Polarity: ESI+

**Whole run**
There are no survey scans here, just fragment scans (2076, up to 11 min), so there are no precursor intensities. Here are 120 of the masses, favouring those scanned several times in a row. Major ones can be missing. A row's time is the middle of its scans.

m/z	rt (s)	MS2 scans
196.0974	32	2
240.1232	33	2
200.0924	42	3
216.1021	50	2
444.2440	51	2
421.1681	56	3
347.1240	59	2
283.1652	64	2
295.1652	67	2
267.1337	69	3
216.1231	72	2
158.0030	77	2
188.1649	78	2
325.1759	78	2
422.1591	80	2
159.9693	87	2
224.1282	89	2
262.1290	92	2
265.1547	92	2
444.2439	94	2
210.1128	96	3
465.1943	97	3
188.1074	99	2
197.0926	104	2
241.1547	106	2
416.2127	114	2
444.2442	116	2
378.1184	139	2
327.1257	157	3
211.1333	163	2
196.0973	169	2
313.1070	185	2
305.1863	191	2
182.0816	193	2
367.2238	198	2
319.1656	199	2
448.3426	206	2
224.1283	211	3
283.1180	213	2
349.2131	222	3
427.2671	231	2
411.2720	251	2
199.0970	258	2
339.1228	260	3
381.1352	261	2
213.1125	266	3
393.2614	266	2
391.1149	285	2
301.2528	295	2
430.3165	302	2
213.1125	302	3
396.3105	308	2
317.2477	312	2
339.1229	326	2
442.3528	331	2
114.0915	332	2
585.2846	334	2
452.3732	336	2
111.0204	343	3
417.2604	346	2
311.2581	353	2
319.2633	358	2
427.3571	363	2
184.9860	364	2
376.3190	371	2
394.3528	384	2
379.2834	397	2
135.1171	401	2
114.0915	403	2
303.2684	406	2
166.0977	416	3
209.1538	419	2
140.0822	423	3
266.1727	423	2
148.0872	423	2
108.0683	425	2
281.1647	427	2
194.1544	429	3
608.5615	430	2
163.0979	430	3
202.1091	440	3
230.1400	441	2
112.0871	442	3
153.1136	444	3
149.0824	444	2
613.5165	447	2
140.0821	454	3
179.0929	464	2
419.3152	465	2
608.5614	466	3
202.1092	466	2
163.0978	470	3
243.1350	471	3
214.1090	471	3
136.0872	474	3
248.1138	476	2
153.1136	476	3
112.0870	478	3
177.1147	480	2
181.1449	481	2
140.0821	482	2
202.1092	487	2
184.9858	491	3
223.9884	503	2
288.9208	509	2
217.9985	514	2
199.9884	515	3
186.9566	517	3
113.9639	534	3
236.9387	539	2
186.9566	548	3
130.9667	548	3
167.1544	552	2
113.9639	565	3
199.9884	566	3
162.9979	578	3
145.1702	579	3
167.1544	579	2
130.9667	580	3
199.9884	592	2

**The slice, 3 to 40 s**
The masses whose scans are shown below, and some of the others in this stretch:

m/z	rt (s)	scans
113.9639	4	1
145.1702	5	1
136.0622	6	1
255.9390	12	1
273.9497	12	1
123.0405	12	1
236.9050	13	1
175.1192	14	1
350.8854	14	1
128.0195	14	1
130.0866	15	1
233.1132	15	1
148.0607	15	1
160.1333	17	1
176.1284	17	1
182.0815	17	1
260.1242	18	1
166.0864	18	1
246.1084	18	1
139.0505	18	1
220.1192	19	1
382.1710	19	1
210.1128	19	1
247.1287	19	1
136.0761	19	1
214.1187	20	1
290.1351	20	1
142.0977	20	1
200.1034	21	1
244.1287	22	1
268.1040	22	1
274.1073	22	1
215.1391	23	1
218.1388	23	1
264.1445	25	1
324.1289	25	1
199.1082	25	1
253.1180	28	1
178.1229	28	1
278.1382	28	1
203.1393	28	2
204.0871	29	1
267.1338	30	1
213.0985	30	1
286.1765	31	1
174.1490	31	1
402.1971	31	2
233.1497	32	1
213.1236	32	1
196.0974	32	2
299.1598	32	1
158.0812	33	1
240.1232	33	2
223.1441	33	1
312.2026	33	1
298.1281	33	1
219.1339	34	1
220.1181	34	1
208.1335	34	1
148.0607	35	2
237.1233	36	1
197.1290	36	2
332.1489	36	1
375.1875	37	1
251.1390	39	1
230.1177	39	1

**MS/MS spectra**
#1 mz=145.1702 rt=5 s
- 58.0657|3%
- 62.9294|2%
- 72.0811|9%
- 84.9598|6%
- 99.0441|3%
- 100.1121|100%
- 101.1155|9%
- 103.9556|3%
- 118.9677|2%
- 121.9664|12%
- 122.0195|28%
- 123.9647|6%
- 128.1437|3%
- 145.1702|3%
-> Ion C8H21N2+, likely [M+H]+ of C8H20N2; structure open. Class: Organonitrogen compounds.
Candidates for C8H20N2 [M+H]+, with the chance of each: 0.17 N,N'-diethylbutane-1,4-diamine, CCNCCCCNCC | 0.83 other
Annotated peaks: 145.1702 = C8H21N2+ (precursor) | 100.1121 = C6H14N+ (C2H7N lost) | 72.0811 = C4H10N+ (C4H11N lost)

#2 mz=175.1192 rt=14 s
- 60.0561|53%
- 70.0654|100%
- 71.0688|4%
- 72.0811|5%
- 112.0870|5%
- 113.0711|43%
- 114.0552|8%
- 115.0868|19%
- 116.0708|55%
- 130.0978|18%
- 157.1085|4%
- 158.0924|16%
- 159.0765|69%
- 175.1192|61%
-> C6H14N4O2, seen as [M+H]+; assigned to Arginine, NC(N)=NCCCC(N)C(=O)O. Class: Carboxylic acids and derivatives.
Candidates for C6H14N4O2 [M+H]+, with the chance of each: 0.93 Arginine, NC(N)=NCCCC(N)C(=O)O | 0.07 other
Annotated peaks: 175.1192 = C6H15N4O2+ (precursor) | 158.0924 = C6H12N3O2+ (NH3 lost) | 130.0978 = C5H12N3O+ (CH3NO lost) | 116.0708 = C5H10NO2+ (*CCCC(N)C(=O)O) | 115.0868 = C5H11N2O+ (CH4N2O lost) | 114.0552 = C5H8NO2+ (CH7N3 lost) | 113.0711 = C5H9N2O+ (CH6N2O lost) | 112.0870 = C5H10N3+ (CH5NO2 lost) | 72.0811 = C4H10N+ (C2H5N3O2 lost) | 70.0654 = C4H8N+ (C2H7N3O2 lost)

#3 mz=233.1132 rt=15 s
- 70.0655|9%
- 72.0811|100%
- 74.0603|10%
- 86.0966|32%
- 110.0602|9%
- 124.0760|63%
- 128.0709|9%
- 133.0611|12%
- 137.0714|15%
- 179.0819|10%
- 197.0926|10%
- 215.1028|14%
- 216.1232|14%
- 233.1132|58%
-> Ion C9H17N2O5+, likely [M+H]+ of C9H16N2O5; structure open.
Annotated peaks: 233.1132 = C9H17N2O5+ (precursor) | 215.1028 = C9H15N2O4+ (H2O lost) | 197.0926 = C9H13N2O3+ (2 H2O lost) | 179.0819 = C9H11N2O2+ (3 H2O lost) | 137.0714 = C7H9N2O+ | 133.0611 = C4H9N2O3+ (C5H8O2 lost) | 128.0709 = C6H10NO2+ (C3H7NO3 lost) | 124.0760 = C7H10NO+ (C2H7NO4 lost) | 110.0602 = C6H8NO+ (C3H9NO4 lost) | 86.0966 = C5H12N+ (C4H5NO5 lost) | 74.0603 = C3H8NO+ (C6H9NO4 lost) | 72.0811 = C4H10N+ (C5H7NO5 lost) | 70.0655 = C4H8N+ (C5H9NO5 lost)

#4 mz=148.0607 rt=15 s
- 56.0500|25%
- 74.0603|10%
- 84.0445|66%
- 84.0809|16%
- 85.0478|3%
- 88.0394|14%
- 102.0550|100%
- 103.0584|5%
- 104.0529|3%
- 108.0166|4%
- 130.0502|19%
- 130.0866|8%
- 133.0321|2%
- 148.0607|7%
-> Ion formula C5H10NO4+; adduct and structure open. Class: Carboxylic acids and derivatives.
Annotated peaks: 148.0607 = C5H10NO4+ (precursor) | 130.0502 = C5H8NO3+ (H2O lost) | 102.0550 = C4H8NO2+ (CH2O2 lost) | 88.0394 = C3H6NO2+ (C2H4O2 lost) | 84.0445 = C4H6NO+ (CH2O2 + H2O lost) | 74.0603 = C3H8NO+ (C2H2O3 lost) | 56.0500 = C3H6N+ (C2H4O4 lost)

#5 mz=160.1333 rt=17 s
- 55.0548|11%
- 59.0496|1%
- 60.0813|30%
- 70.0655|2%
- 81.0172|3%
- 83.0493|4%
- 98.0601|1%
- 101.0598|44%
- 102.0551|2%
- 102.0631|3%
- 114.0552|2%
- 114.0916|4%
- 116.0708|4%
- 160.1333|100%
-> Ion formula C8H18NO2+; adduct and structure open.
Annotated peaks: 160.1333 = C8H18NO2+ (precursor) | 116.0708 = C5H10NO2+ (C3H8 lost) | 114.0916 = C6H12NO+ (C2H6O lost) | 102.0551 = C4H8NO2+ (C4H10 lost) | 101.0598 = C5H9O2+ (C3H9N lost) | 83.0493 = C5H7O+ | 60.0813 = C3H10N+ (C5H8O2 lost) | 55.0548 = C4H7+ (C4H11NO2 lost)

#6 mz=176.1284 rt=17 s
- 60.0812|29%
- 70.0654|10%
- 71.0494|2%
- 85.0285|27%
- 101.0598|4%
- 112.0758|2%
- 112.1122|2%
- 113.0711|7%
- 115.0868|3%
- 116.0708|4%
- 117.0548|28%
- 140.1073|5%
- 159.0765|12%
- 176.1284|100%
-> Ion formula C8H18NO3+; adduct and structure open.
Annotated peaks: 176.1284 = C8H18NO3+ (precursor) | 140.1073 = C8H14NO+ (2 H2O lost) | 117.0548 = C5H9O3+ (C3H9N lost) | 116.0708 = C5H10NO2+ (C3H8O lost) | 112.1122 = C7H14N+ (CH2O2 + H2O lost) | 112.0758 = C6H10NO+ | 101.0598 = C5H9O2+ (C3H9NO lost) | 85.0285 = C4H5O2+ | 71.0494 = C4H7O+ (C4H11NO2 lost) | 70.0654 = C4H8N+ (C4H10O3 lost) | 60.0812 = C3H10N+ (C5H8O3 lost)

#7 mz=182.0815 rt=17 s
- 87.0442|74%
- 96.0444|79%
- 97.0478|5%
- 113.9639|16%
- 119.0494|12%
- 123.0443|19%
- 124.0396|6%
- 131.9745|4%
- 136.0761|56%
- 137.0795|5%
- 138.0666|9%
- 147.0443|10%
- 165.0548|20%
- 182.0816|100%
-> Ion formula C9H12NO3+; adduct and structure open.
Annotated peaks: 182.0816 = C9H12NO3+ (precursor) | 165.0548 = C9H9O3+ (NH3 lost) | 147.0443 = C9H7O2+ (H2O + NH3 lost) | 136.0761 = C8H10NO+ (CH2O2 lost) | 124.0396 = C6H6NO2+ (C3H6O lost) | 123.0443 = C7H7O2+ (C2H5NO lost) | 119.0494 = C8H7O+ (CH5NO2 lost) | 96.0444 = C5H6NO+ (C4H6O2 lost) | 87.0442 = C4H7O2+ (C5H5NO lost)

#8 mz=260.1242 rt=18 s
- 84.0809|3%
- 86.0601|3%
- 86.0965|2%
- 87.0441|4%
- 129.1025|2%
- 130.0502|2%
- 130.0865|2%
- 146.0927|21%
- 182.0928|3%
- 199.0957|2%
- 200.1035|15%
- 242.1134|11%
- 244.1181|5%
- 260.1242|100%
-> Ion formula C10H18N3O5+; adduct and structure open.
Annotated peaks: 260.1242 = C10H18N3O5+ (precursor) | 242.1134 = C10H16N3O4+ (H2O lost) | 200.1035 = C8H14N3O3+ (C2H4O2 lost) | 199.0957 = C8H13N3O3+• | 182.0928 = C8H12N3O2+ (C2H6O3 lost) | 146.0927 = C5H12N3O2+ (C5H6O3 lost) | 130.0865 = C6H12NO2+ (C4H6N2O3 lost) | 130.0502 = C5H8NO3+ (C5H10N2O2 lost) | 129.1025 = C6H13N2O+ (C4H5NO4 lost) | 87.0441 = C4H7O2+ (C6H11N3O3 lost) | 86.0965 = C5H12N+ (C5H6N2O5 lost) | 86.0601 = C4H8NO+ (C6H10N2O4 lost) | 84.0809 = C5H10N+ (C5H8N2O5 lost)

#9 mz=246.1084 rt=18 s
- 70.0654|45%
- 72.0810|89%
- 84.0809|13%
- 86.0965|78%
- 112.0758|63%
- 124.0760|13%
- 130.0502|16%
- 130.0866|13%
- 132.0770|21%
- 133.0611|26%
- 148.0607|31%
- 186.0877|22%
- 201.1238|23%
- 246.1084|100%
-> Ion formula C9H16N3O5+; adduct and structure open.
Annotated peaks: 246.1084 = C9H16N3O5+ (precursor) | 186.0877 = C7H12N3O3+ (C2H4O2 lost) | 148.0607 = C5H10NO4+ (C4H6N2O lost) | 133.0611 = C4H9N2O3+ (C5H7NO2 lost) | 132.0770 = C4H10N3O2+ (C5H6O3 lost) | 130.0866 = C6H12NO2+ (C3H4N2O3 lost) | 130.0502 = C5H8NO3+ (C4H8N2O2 lost) | 124.0760 = C7H10NO+ (C2H6N2O4 lost) | 112.0758 = C6H10NO+ (C3H6N2O4 lost) | 86.0965 = C5H12N+ (C4H4N2O5 lost) | 84.0809 = C5H10N+ (C4H6N2O5 lost) | 72.0810 = C4H10N+ (C5H6N2O5 lost) | 70.0654 = C4H8N+ (C5H8N2O5 lost)

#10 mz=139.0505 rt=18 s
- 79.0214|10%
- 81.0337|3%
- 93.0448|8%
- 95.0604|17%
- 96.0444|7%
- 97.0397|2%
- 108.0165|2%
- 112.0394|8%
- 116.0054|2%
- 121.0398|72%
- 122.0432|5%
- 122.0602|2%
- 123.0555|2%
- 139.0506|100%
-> Formula C6H6N2O2, ion [M+H]+. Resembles Urocanic acid (O=C(O)C=Cc1c[nH]cn1) but not peak for peak; possibly an isomer. (Organoheterocyclic compounds > Azoles).
Annotated peaks: 139.0506 = C6H7N2O2+ (precursor) | 121.0398 = C6H5N2O+ (H2O lost) | 97.0397 = C4H5N2O+ (C2H2O lost) | 95.0604 = C5H7N2+ (CO2 lost) | 93.0448 = C5H5N2+ (CH2O2 lost)

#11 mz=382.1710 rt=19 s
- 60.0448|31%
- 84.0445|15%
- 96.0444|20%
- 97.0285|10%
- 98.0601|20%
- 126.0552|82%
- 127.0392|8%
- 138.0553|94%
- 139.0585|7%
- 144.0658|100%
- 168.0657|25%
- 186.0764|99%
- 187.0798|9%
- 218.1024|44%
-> Ion C15H28NO10+, likely [M+H]+ of C15H27NO10; structure open. Class: Organooxygen compounds.
Annotated peaks: 218.1024 = C9H16NO5+ (C6H12O5 lost) | 186.0764 = C8H12NO4+ (C7H16O6 lost) | 168.0657 = C8H10NO3+ | 144.0658 = C6H10NO3+ | 138.0553 = C7H8NO2+ | 127.0392 = C6H7O3+ | 126.0552 = C6H8NO2+ | 98.0601 = C5H8NO+ | 97.0285 = C5H5O2+ | 96.0444 = C5H6NO+ | 84.0445 = C4H6NO+ | 60.0448 = C2H6NO+

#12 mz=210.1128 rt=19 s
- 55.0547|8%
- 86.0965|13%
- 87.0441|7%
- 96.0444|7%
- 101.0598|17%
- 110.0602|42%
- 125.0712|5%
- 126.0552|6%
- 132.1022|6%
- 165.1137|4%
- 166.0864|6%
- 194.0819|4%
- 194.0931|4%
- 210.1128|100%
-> Ion C11H16NO3+, likely [M+H]+ of C11H15NO3; structure open.
Annotated peaks: 210.1128 = C11H16NO3+ (precursor) | 194.0819 = C10H12NO3+ (CH4 lost) | 166.0864 = C9H12NO2+ (C2H4O lost) | 126.0552 = C6H8NO2+ (C5H8O lost) | 110.0602 = C6H8NO+ (C5H8O2 lost) | 101.0598 = C5H9O2+ (C6H7NO lost) | 96.0444 = C5H6NO+ (C6H10O2 lost) | 87.0441 = C4H7O2+ (C7H9NO lost) | 86.0965 = C5H12N+ (C6H4O3 lost) | 55.0547 = C4H7+ (C7H9NO3 lost)

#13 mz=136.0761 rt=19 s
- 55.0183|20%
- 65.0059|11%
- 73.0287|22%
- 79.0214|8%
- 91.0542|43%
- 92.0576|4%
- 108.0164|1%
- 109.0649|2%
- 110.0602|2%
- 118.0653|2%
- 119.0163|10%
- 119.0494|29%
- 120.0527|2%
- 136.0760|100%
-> Ion formula C8H10NO+; adduct and structure open. May be an in-source fragment.
Annotated peaks: 136.0760 = C8H10NO+ (precursor) | 119.0494 = C8H7O+ (NH3 lost) | 91.0542 = C7H7+ (CH3NO lost) | 55.0183 = C3H3O+ (C5H7N lost)

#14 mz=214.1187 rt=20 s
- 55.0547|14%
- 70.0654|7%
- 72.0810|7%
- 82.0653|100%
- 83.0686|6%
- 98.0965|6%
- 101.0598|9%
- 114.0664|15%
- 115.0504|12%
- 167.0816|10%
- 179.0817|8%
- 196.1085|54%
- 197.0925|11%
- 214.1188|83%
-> Ion formula C9H16N3O3+; adduct and structure open.
Annotated peaks: 214.1188 = C9H16N3O3+ (precursor) | 197.0925 = C9H13N2O3+ (NH3 lost) | 196.1085 = C9H14N3O2+ (H2O lost) | 179.0817 = C9H11N2O2+ (H2O + NH3 lost) | 167.0816 = C8H11N2O2+ (CH5NO lost) | 115.0504 = C4H7N2O2+ (C5H9NO lost) | 114.0664 = C4H8N3O+ (C5H8O2 lost) | 101.0598 = C5H9O2+ (C4H7N3O lost) | 98.0965 = C6H12N+ (C3H4N2O3 lost) | 82.0653 = C5H8N+ (C4H8N2O3 lost) | 72.0810 = C4H10N+ (C5H6N2O3 lost) | 70.0654 = C4H8N+ (C5H8N2O3 lost) | 55.0547 = C4H7+ (C5H9N3O3 lost)

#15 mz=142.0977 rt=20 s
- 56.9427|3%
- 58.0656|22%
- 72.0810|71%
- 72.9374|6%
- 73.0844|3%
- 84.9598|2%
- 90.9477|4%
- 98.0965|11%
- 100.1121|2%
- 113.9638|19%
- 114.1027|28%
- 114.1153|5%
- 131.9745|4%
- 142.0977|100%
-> Ion formula C6H12N3O+; adduct and structure open.
Candidates for C6H11N3O [M+H]+, with the chance of each: 0.31 2-imino-1,5,5-trimethylimidazolidin-4-one, CN1C(=N)NC(=O)C1(C)C | 0.69 other
Annotated peaks: 142.0977 = C6H12N3O+ (precursor) | 114.1027 = C5H12N3+ (CO lost) | 72.0810 = C4H10N+ (C2H2N2O lost) | 58.0656 = C3H8N+ (C3H4N2O lost)

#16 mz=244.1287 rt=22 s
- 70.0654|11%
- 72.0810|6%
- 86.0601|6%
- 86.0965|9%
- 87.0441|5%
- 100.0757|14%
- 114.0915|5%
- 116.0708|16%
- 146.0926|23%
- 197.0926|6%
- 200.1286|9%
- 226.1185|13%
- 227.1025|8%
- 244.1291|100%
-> Ion formula probably C10H18N3O4+.
Annotated peaks: 244.1291 = C10H18N3O4+ (precursor) | 227.1025 = C10H15N2O4+ (NH3 lost) | 226.1185 = C10H16N3O3+ (H2O lost) | 197.0926 = C9H13N2O3+ (CH5NO lost) | 146.0926 = C5H12N3O2+ (C5H6O2 lost) | 116.0708 = C5H10NO2+ (C5H8N2O2 lost) | 114.0915 = C6H12NO+ (C4H6N2O3 lost) | 100.0757 = C5H10NO+ (C5H8N2O3 lost) | 87.0441 = C4H7O2+ (C6H11N3O2 lost) | 86.0965 = C5H12N+ (C5H6N2O4 lost) | 86.0601 = C4H8NO+ (C6H10N2O3 lost) | 72.0810 = C4H10N+ (C6H8N2O4 lost) | 70.0654 = C4H8N+ (C6H10N2O4 lost)

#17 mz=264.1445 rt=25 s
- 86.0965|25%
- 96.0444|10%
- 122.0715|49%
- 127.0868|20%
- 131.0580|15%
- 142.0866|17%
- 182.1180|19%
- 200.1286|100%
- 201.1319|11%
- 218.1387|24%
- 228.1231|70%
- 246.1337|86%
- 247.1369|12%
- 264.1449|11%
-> Ion C11H22NO6+, likely [M+H]+ of C11H21NO6; structure open.
Annotated peaks: 264.1449 = C11H22NO6+ (precursor) | 246.1337 = C11H20NO5+ (H2O lost) | 228.1231 = C11H18NO4+ (2 H2O lost) | 218.1387 = C10H20NO4+ (CH2O2 lost) | 200.1286 = C10H18NO3+ (CH2O2 + H2O lost) | 182.1180 = C10H16NO2+ | 142.0866 = C7H12NO2+ (C4H10O4 lost) | 96.0444 = C5H6NO+ | 86.0965 = C5H12N+ (C6H10O6 lost)

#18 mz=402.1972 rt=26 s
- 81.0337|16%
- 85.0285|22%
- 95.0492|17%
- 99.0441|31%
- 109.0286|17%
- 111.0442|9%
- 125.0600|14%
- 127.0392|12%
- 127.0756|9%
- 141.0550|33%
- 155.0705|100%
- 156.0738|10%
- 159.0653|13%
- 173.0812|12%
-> Ion C15H32NO11+, likely [M+NH4]+ of C15H28O11; structure open. Class: Organooxygen compounds.
Annotated peaks: 173.0812 = C8H13O4+ | 159.0653 = C7H11O4+ | 155.0705 = C8H11O3+ | 141.0550 = C7H9O3+ | 127.0756 = C7H11O2+ | 127.0392 = C6H7O3+ | 125.0600 = C7H9O2+ | 111.0442 = C6H7O2+ | 109.0286 = C6H5O2+ | 99.0441 = C5H7O2+ | 95.0492 = C6H7O+ | 85.0285 = C4H5O2+ | 81.0337 = C5H5O+

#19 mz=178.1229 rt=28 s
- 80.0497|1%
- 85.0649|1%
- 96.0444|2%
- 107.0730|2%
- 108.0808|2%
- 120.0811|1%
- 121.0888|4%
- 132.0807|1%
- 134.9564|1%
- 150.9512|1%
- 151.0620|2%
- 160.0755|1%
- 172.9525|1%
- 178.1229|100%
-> Ion formula C11H16NO+; adduct and structure open.
Annotated peaks: 178.1229 = C11H16NO+ (precursor) | 132.0807 = C9H10N+ (C2H6O lost) | 121.0888 = C8H11N+• | 120.0811 = C8H10N+ (C3H6O lost) | 108.0808 = C7H10N+ (C4H6O lost) | 107.0730 = C7H9N+• | 96.0444 = C5H6NO+ (C6H10 lost) | 85.0649 = C5H9O+ (C6H7N lost) | 80.0497 = C5H6N+ (C6H10O lost)

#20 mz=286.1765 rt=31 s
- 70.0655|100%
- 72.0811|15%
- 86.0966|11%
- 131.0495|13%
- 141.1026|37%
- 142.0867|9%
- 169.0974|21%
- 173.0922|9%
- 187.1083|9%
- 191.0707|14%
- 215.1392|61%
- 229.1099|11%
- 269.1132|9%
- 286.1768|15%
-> Ion C13H24N3O4+, likely [M+H]+ of C13H23N3O4; structure open.
Candidates for C13H23N3O4 [M+H]+, with the chance of each: 0.11 Ala-Pro-Val, CC(N)C(=O)N1CCCC1C(=O)NC(C(=O)O)C(C)C | 0.89 other
Annotated peaks: 286.1768 = C13H24N3O4+ (precursor) | 215.1392 = C10H19N2O3+ (C3H5NO lost) | 187.1083 = C8H15N2O3+ (C5H9NO lost) | 173.0922 = C7H13N2O3+ (C6H11NO lost) | 169.0974 = C8H13N2O2+ (C5H11NO2 lost) | 142.0867 = C7H12NO2+ (C6H12N2O2 lost) | 141.1026 = C7H13N2O+ (C6H11NO3 lost) | 131.0495 = C9H7O+ | 86.0966 = C5H12N+ | 72.0811 = C4H10N+ | 70.0655 = C4H8N+

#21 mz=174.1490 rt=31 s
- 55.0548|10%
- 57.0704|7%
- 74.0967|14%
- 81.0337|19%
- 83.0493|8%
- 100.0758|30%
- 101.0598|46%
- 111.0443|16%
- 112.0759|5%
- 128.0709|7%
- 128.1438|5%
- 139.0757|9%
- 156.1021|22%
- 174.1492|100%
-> Ion C9H20NO2+, likely [M+H]+ of C9H19NO2; structure open.
Annotated peaks: 174.1492 = C9H20NO2+ (precursor) | 128.1438 = C8H18N+ (CH2O2 lost) | 112.0759 = C6H10NO+ | 101.0598 = C5H9O2+ (C4H11N lost) | 100.0758 = C5H10NO+ (C4H10O lost) | 83.0493 = C5H7O+ | 81.0337 = C5H5O+ | 74.0967 = C4H12N+ (C5H8O2 lost) | 57.0704 = C4H9+ (C5H11NO2 lost) | 55.0548 = C4H7+ (C5H13NO2 lost)

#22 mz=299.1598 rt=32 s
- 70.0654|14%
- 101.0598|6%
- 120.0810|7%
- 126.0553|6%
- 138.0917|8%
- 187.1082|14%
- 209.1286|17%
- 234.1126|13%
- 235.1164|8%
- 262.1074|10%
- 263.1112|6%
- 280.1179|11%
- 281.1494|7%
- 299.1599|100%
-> Ion formula probably C14H23N2O5+.
Annotated peaks: 299.1599 = C14H23N2O5+ (precursor) | 281.1494 = C14H21N2O4+ (H2O lost) | 234.1126 = C13H16NO3+ | 209.1286 = C11H17N2O2+ (C3H6O3 lost) | 187.1082 = C8H15N2O3+ (C6H8O2 lost) | 138.0917 = C8H12NO+ (C6H11NO4 lost) | 126.0553 = C6H8NO2+ (C8H15NO3 lost) | 120.0810 = C8H10N+ (C6H13NO5 lost) | 101.0598 = C5H9O2+ (C9H14N2O3 lost) | 70.0654 = C4H8N+

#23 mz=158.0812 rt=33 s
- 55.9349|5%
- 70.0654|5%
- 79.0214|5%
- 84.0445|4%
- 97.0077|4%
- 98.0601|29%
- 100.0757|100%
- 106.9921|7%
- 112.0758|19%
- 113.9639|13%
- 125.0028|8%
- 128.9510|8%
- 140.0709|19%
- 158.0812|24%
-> Ion C7H12NO3+, likely [M+H]+ of C7H11NO3; structure open.
Candidates for C7H11NO3 [M+H]+, with the chance of each: 0.14 N-acetylproline, CC(=O)N1CCCC1C(=O)O | 0.86 other
Annotated peaks: 158.0812 = C7H12NO3+ (precursor) | 140.0709 = C7H10NO2+ (H2O lost) | 112.0758 = C6H10NO+ (CH2O2 lost) | 100.0757 = C5H10NO+ (C2H2O2 lost) | 98.0601 = C5H8NO+ (C2H4O2 lost) | 84.0445 = C4H6NO+ (C3H6O2 lost) | 70.0654 = C4H8N+ (C3H4O3 lost)

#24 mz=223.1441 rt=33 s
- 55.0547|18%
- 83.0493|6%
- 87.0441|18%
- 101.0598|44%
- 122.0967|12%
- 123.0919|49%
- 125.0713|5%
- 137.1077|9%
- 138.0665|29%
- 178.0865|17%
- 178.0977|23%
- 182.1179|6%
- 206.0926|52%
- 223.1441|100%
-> Ion formula probably C12H19N2O2+.
Annotated peaks: 223.1441 = C12H19N2O2+ (precursor) | 182.1179 = C10H16NO2+ (C2H3N lost) | 178.0865 = C10H12NO2+ (C2H7N lost) | 137.1077 = C8H13N2+ (C4H6O2 lost) | 125.0713 = C6H9N2O+ (C6H10O lost) | 123.0919 = C7H11N2+ (C5H8O2 lost) | 122.0967 = C8H12N+ (C4H7NO2 lost) | 101.0598 = C5H9O2+ (C7H10N2 lost) | 87.0441 = C4H7O2+ (C8H12N2 lost) | 83.0493 = C5H7O+ (C7H12N2O lost) | 55.0547 = C4H7+ (C8H12N2O2 lost)

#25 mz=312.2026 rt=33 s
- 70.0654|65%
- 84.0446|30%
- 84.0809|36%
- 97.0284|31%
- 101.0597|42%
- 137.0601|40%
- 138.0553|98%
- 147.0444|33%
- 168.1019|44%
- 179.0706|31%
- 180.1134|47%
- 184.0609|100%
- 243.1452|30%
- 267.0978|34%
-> Fragments with one fitting formula: 101.0597 C5H9O2+, 97.0284 C5H5O2+, 84.0809 C5H10N+, 84.0446 C4H6NO+, 70.0654 C4H8N+.

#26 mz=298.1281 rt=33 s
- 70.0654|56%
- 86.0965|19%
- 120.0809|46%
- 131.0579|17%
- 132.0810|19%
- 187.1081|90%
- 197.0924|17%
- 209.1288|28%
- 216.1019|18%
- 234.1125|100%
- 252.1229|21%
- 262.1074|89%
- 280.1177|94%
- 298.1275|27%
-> Ion C14H20NO6+, likely [M+H]+ of C14H19NO6; structure open.
Candidates for C14H19NO6 [M+H]+, with the chance of each: 0.25 O=C(O)C(Cc1ccccc1)NCC1(O)OCC(O)C1O | 0.09 O=C(O)C(Cc1ccccc1)NCC(=O)C(O)C(O)CO | 0.66 other
Annotated peaks: 298.1275 = C14H20NO6+ (precursor) | 280.1177 = C14H18NO5+ (H2O lost) | 262.1074 = C14H16NO4+ (2 H2O lost) | 252.1229 = C13H18NO4+ (CH2O2 lost) | 234.1125 = C13H16NO3+ (CH2O2 + H2O lost) | 216.1019 = C13H14NO2+ | 132.0810 = C9H10N+ (C5H10O6 lost) | 120.0809 = C8H10N+ (C6H10O6 lost) | 86.0965 = C5H12N+ | 70.0654 = C4H8N+

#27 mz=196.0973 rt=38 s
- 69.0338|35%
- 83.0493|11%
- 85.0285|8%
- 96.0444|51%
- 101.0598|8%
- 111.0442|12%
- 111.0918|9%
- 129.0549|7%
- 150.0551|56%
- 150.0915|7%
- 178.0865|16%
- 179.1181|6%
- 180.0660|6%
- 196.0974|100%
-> Ion formula C10H14NO3+; adduct and structure open. A better scan would help confirm this.
Annotated peaks: 196.0974 = C10H14NO3+ (precursor) | 180.0660 = C9H10NO3+ (CH4 lost) | 178.0865 = C10H12NO2+ (H2O lost) | 150.0915 = C9H12NO+ (CH2O2 lost) | 150.0551 = C8H8NO2+ (C2H6O lost) | 129.0549 = C6H9O3+ (C4H5N lost) | 111.0442 = C6H7O2+ (C4H7NO lost) | 101.0598 = C5H9O2+ (C5H5NO lost) | 96.0444 = C5H6NO+ (C5H8O2 lost) | 85.0285 = C4H5O2+ (C6H9NO lost) | 83.0493 = C5H7O+ (C5H7NO2 lost) | 69.0338 = C4H5O+ (C6H9NO2 lost)

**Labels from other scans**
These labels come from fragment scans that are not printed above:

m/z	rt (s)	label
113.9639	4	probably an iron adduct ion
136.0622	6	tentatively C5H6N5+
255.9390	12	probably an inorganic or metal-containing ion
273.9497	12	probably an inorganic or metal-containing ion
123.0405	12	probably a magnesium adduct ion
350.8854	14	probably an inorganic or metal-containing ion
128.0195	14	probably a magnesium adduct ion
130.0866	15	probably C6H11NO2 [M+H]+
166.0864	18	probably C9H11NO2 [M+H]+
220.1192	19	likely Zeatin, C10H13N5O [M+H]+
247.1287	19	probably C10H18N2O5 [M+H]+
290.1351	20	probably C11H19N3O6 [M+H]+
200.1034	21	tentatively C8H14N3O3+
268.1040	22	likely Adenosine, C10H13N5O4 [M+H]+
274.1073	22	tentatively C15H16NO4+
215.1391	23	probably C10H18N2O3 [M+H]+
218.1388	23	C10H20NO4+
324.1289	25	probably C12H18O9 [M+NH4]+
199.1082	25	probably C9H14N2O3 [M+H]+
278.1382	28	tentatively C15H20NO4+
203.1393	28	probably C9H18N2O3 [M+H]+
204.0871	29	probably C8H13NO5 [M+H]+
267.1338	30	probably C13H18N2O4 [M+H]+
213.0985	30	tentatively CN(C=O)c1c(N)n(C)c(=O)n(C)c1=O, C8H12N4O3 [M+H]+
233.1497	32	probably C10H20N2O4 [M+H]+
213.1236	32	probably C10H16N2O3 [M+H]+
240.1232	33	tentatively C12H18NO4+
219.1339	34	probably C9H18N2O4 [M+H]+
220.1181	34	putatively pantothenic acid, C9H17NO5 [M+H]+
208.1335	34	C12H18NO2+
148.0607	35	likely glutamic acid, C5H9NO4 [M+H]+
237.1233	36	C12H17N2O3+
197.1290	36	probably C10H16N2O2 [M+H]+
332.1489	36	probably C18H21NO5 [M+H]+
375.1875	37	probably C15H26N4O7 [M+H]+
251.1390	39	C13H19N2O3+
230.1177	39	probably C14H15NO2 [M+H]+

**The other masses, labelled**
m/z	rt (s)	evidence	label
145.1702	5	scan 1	probably C8H20N2 [M+H]+
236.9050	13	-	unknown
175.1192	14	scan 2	Arginine, C6H14N4O2 [M+H]+
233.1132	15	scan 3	probably C9H16N2O5 [M+H]+
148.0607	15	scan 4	C5H10NO4+
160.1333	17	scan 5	C8H18NO2+
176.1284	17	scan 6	C8H18NO3+
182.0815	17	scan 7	C9H12NO3+
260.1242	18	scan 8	C10H18N3O5+
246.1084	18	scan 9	C9H16N3O5+
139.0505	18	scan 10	tentatively Urocanic acid or an isomer, C6H6N2O2 [M+H]+
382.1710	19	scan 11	probably C15H27NO10 [M+H]+
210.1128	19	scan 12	probably C11H15NO3 [M+H]+
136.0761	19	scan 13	C8H10NO+
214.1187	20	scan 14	C9H16N3O3+
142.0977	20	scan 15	C6H12N3O+
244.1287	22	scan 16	tentatively C10H18N3O4+
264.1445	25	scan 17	probably C11H21NO6 [M+H]+
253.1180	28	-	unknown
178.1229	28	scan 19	C11H16NO+
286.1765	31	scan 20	probably C13H23N3O4 [M+H]+
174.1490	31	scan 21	probably C9H19NO2 [M+H]+
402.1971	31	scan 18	probably C15H28O11 [M+NH4]+
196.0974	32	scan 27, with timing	probably [M+H-NH3]+ of the molecule that gives 213.1236 (C10H16N2O3)
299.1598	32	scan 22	tentatively C14H23N2O5+
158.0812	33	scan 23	probably C7H11NO3 [M+H]+
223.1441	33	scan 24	tentatively C12H19N2O2+
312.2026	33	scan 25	unknown
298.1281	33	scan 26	probably C14H19NO6 [M+H]+

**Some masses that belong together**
- At 32 s, 2 masses probably come from one molecule, C10H16N2O3: 213.1236 [M+H]+ and 196.0974 [M+H-NH3]+.